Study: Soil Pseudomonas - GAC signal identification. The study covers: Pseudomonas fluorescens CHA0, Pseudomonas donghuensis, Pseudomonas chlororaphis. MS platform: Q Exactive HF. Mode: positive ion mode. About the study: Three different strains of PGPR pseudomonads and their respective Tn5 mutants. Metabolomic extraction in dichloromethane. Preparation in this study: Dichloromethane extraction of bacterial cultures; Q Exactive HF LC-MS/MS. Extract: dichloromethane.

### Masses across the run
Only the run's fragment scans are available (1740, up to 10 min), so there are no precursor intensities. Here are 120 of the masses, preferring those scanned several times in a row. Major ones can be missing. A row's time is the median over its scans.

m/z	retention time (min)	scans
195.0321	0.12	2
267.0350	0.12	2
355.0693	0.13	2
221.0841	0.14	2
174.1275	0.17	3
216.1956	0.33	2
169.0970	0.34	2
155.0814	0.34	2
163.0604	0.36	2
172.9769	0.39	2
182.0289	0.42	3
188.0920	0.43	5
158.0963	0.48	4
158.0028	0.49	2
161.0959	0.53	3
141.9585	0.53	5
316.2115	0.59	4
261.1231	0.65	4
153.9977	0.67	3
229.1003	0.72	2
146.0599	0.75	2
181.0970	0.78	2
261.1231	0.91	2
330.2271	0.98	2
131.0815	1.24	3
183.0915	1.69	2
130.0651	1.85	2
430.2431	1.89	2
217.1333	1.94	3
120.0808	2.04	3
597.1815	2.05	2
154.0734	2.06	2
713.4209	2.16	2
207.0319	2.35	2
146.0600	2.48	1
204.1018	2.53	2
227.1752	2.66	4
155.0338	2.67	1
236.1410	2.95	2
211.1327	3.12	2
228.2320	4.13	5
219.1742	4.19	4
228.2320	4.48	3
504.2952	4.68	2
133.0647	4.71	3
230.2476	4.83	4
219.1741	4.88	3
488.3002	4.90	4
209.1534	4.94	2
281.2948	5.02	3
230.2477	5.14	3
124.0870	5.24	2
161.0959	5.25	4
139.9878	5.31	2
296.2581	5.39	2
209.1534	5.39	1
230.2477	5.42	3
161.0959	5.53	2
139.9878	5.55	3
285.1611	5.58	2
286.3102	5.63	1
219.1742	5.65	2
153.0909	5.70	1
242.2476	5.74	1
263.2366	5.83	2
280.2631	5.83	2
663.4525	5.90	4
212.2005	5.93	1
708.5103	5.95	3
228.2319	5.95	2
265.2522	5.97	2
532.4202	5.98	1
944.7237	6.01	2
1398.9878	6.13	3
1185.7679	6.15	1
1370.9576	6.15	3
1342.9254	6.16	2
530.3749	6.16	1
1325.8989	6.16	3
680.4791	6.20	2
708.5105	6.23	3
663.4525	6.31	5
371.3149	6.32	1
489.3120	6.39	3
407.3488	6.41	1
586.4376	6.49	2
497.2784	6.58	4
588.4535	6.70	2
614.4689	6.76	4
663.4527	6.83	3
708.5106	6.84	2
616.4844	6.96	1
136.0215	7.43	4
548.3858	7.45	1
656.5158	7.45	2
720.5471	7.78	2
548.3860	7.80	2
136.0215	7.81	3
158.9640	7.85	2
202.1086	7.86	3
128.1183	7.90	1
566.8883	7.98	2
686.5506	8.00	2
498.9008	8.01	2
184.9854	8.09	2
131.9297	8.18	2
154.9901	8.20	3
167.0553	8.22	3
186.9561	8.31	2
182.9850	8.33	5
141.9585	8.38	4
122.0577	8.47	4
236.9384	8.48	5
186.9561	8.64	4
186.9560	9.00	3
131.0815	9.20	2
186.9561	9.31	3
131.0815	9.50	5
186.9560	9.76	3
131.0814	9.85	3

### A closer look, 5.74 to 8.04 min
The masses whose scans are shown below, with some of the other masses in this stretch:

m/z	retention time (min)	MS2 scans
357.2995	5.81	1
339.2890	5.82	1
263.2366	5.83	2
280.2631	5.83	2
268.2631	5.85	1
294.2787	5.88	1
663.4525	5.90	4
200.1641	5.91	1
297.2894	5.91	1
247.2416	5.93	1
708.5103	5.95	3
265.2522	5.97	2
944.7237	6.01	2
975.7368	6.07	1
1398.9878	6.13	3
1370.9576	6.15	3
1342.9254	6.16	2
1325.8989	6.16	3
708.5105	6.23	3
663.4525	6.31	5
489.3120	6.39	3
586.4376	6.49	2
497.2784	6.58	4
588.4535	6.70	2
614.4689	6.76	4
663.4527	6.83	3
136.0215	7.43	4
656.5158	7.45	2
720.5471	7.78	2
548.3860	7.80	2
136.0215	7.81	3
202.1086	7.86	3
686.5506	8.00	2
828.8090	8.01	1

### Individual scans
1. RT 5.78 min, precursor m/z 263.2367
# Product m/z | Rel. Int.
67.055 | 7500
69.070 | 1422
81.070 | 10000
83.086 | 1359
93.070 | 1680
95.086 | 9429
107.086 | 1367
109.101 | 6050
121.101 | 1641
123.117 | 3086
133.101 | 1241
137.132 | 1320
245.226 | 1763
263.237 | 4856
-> The ion is C18H31O+. Class: Fatty Acyls.
Assigned peaks: 263.237 C18H31O+ precursor; 245.226 C18H29+ loss of H2O; 137.132 C10H17+ loss of C8H14O; 133.101 C10H13+ loss of C8H18O; 123.117 C9H15+ loss of C9H16O; 121.101 C9H13+ loss of C9H18O; 109.101 C8H13+ loss of C10H18O; 107.086 C8H11+ loss of C10H20O; 95.086 C7H11+ loss of C11H20O; 93.070 C7H9+ loss of C11H22O; 83.086 C6H11+ loss of C12H20O; 81.070 C6H9+ loss of C12H22O; 69.070 C5H9+ loss of C13H22O; 67.055 C5H7+ loss of C13H24O

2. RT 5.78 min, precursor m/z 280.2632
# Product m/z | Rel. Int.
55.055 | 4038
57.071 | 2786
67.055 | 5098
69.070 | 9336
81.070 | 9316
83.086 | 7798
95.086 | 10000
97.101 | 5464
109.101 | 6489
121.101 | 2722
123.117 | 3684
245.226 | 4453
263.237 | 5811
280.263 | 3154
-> A weak lead: FA 18:2 amide, C18H33NO, [M+H]+.
Assigned peaks: 280.263 C18H34NO+ precursor; 263.237 C18H31O+ loss of NH3; 245.226 C18H29+ loss of H2O + NH3; 123.117 C9H15+ loss of C9H19NO; 121.101 C9H13+ loss of C9H21NO; 109.101 C8H13+ loss of C10H21NO; 97.101 C7H13+ loss of C11H21NO; 95.086 C7H11+ loss of C11H23NO; 83.086 C6H11+ loss of C12H23NO; 81.070 C6H9+ loss of C12H25NO; 69.070 C5H9+; 67.055 C5H7+; 57.071 C4H9+; 55.055 C4H7+

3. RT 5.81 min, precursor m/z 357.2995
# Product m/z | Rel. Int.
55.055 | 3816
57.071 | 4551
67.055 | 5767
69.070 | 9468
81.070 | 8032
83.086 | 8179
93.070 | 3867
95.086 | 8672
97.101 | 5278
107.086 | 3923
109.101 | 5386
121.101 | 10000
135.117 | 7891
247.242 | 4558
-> A weak lead: MG 18:1, C21H40O4, [M+H]+.
Assigned peaks: 247.242 C18H31+; 135.117 C10H15+; 121.101 C9H13+; 109.101 C8H13+; 107.086 C8H11+; 97.101 C7H13+; 95.086 C7H11+; 93.070 C7H9+; 83.086 C6H11+; 81.070 C6H9+; 69.070 C5H9+; 67.055 C5H7+; 57.071 C4H9+; 55.055 C4H7+

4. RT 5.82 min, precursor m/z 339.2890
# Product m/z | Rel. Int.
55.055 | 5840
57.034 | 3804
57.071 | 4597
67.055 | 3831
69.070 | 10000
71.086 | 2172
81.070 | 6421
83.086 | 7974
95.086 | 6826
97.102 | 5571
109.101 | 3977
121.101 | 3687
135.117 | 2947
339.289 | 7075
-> Appears at about the same time as scan 3, and the two masses fit one molecule, C21H40O4, as [M+H]+ there and [M+H-H2O]+ here. The ion is then C21H39O3+.
Assigned peaks: 339.289 C21H39O3+ precursor; 135.117 C10H15+; 121.101 C9H13+; 109.101 C8H13+; 97.102 C7H13+; 95.086 C7H11+; 83.086 C6H11+; 81.070 C6H9+; 71.086 C5H11+; 69.070 C5H9+; 67.055 C5H7+; 57.071 C4H9+; 57.034 C3H5O+; 55.055 C4H7+

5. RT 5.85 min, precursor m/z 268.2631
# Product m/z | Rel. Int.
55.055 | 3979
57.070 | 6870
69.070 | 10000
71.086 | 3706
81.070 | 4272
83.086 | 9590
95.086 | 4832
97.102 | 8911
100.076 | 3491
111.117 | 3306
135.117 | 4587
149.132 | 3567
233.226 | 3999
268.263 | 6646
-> The ion is C17H34NO+. Class: Fatty Acyls.
Assigned peaks: 268.263 C17H34NO+ precursor; 233.226 C17H29+ loss of H2O + NH3; 135.117 C10H15+; 111.117 C8H15+ loss of C9H19NO; 100.076 C5H10NO+ loss of C12H24; 97.102 C7H13+ loss of C10H21NO; 95.086 C7H11+ loss of C10H23NO; 83.086 C6H11+ loss of C11H23NO; 81.070 C6H9+ loss of C11H25NO; 71.086 C5H11+ loss of C12H23NO; 69.070 C5H9+ loss of C12H25NO; 57.070 C4H9+; 55.055 C4H7+

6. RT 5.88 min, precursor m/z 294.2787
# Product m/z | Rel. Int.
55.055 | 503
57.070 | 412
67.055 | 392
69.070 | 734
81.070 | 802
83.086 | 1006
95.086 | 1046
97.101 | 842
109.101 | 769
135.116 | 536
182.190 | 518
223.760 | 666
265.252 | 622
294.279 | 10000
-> The ion is C19H36NO+.
Assigned peaks: 294.279 C19H36NO+ precursor; 265.252 C18H33O+ loss of CH3N; 182.190 C12H24N+ loss of C7H12O; 135.116 C10H15+ loss of C9H21NO; 109.101 C8H13+ loss of C11H23NO; 97.101 C7H13+ loss of C12H23NO; 95.086 C7H11+ loss of C12H25NO; 83.086 C6H11+; 81.070 C6H9+; 69.070 C5H9+; 67.055 C5H7+; 57.070 C4H9+; 55.055 C4H7+

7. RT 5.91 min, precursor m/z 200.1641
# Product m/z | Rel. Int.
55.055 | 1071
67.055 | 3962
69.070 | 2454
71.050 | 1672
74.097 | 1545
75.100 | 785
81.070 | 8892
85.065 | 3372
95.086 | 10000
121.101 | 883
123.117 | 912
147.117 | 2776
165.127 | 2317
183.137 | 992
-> The ion is C11H22NO2+.
Assigned peaks: 165.127 C11H17O+ loss of H2O + NH3; 147.117 C11H15+ loss of 2 H2O + NH3; 123.117 C9H15+ loss of C2H7NO2; 121.101 C9H13+; 95.086 C7H11+ loss of C4H11NO2; 85.065 C5H9O+ loss of C6H13NO; 81.070 C6H9+ loss of C5H13NO2; 74.097 C4H12N+ loss of C7H10O2; 71.050 C4H7O+ loss of C7H15NO; 69.070 C5H9+ loss of C6H13NO2; 67.055 C5H7+ loss of C6H15NO2; 55.055 C4H7+ loss of C7H15NO2

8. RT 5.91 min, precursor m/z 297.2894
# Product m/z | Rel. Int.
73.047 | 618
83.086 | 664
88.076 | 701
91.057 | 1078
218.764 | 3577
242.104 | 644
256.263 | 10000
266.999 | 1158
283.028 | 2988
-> The ion is C18H37N2O+. This ion alone may not settle the call.
Assigned peaks: 256.263 C16H34NO+ loss of C2H3N; 88.076 C4H10NO+; 83.086 C6H11+

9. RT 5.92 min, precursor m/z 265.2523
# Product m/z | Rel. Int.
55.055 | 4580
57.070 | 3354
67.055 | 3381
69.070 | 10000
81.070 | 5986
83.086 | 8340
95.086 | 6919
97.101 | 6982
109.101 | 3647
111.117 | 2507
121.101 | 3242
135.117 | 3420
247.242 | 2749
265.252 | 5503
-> The ion is C18H33O+. Class: Fatty Acyls.
Assigned peaks: 265.252 C18H33O+ precursor; 247.242 C18H31+ loss of H2O; 135.117 C10H15+ loss of C8H18O; 121.101 C9H13+ loss of C9H20O; 111.117 C8H15+ loss of C10H18O; 109.101 C8H13+ loss of C10H20O; 97.101 C7H13+ loss of C11H20O; 95.086 C7H11+ loss of C11H22O; 83.086 C6H11+ loss of C12H22O; 81.070 C6H9+ loss of C12H24O; 69.070 C5H9+ loss of C13H24O; 67.055 C5H7+ loss of C13H26O; 57.070 C4H9+; 55.055 C4H7+

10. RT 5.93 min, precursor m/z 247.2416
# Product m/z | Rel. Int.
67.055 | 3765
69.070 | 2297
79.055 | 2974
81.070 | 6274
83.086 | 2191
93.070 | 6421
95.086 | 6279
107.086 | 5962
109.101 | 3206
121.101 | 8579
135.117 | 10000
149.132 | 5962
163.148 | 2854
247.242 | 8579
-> The ion is C18H31+.
Assigned peaks: 247.242 C18H31+ precursor; 163.148 C12H19+ loss of C6H12; 149.132 C11H17+ loss of C7H14; 135.117 C10H15+ loss of C8H16; 121.101 C9H13+ loss of C9H18; 109.101 C8H13+ loss of C10H18; 107.086 C8H11+ loss of C10H20; 95.086 C7H11+ loss of C11H20; 93.070 C7H9+ loss of C11H22; 83.086 C6H11+ loss of C12H20; 81.070 C6H9+ loss of C12H22; 79.055 C6H7+ loss of C12H24; 69.070 C5H9+ loss of C13H22; 67.055 C5H7+ loss of C13H24

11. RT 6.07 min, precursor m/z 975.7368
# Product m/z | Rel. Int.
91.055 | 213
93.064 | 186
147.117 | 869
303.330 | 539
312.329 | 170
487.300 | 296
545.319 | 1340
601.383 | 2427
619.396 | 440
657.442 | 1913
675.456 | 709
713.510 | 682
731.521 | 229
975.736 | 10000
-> By mass alone: 147.117 C11H15+, 91.055 C7H7+. No confident formula. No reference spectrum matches.

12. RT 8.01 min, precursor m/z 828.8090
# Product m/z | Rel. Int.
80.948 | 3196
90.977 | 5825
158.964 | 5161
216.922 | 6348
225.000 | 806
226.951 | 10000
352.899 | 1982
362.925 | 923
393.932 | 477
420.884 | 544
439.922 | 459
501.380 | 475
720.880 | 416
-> Reads as salt cluster ion (C11H11O22ClNa13+).

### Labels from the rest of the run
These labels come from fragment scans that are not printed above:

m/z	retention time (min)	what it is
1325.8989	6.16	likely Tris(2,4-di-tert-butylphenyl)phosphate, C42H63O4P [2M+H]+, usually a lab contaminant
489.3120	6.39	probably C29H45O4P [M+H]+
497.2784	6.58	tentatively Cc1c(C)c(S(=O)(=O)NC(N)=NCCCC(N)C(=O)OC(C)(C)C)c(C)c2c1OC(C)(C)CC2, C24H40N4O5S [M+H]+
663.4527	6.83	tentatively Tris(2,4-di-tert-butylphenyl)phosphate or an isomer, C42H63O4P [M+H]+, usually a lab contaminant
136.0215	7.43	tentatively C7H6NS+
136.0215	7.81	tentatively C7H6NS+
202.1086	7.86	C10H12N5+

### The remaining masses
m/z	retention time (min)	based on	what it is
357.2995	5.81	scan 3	tentatively MG 18:1, C21H40O4 [M+H]+
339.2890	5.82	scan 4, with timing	probably [M+H-H2O]+ of the molecule that gives 357.2995 (tentatively MG 18:1)
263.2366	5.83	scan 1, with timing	probably [M+H-NH3]+ of the molecule that gives 280.2631 (tentatively FA 18:2 amide)
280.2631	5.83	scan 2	tentatively FA 18:2 amide, C18H33NO [M+H]+
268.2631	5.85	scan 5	C17H34NO+
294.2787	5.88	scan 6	C19H36NO+
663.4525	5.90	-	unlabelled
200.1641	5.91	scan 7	C11H22NO2+
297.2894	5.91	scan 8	probably C18H37N2O+
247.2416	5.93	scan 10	C18H31+
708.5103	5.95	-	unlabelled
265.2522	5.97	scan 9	C18H33O+
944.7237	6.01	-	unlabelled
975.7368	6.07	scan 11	unlabelled
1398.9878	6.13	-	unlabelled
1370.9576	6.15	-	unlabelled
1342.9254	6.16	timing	probably [2M+NH4]+ of the molecule that gives 1325.8989 (likely Tris(2,4-di-tert-butylphenyl)phosphate), usually a lab contaminant
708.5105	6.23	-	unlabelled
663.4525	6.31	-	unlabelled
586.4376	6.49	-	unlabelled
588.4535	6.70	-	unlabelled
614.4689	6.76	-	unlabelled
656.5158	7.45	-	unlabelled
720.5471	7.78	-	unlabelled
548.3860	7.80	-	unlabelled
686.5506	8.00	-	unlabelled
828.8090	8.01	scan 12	probably a salt cluster ion

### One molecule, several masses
- At 5.81 min, 2 masses probably come from one molecule, tentatively MG 18:1 (C21H40O4): 357.2995 [M+H]+ and 339.2890 [M+H-H2O]+.
- At 5.83 min, 2 masses probably come from one molecule, tentatively FA 18:2 amide (C18H33NO): 280.2631 [M+H]+ and 263.2366 [M+H-NH3]+.
- At 6.16 min, 2 masses probably come from one molecule, likely Tris(2,4-di-tert-butylphenyl)phosphate (C42H63O4P), usually a lab contaminant: 1325.8989 [2M+H]+ and 1342.9254 [2M+NH4]+.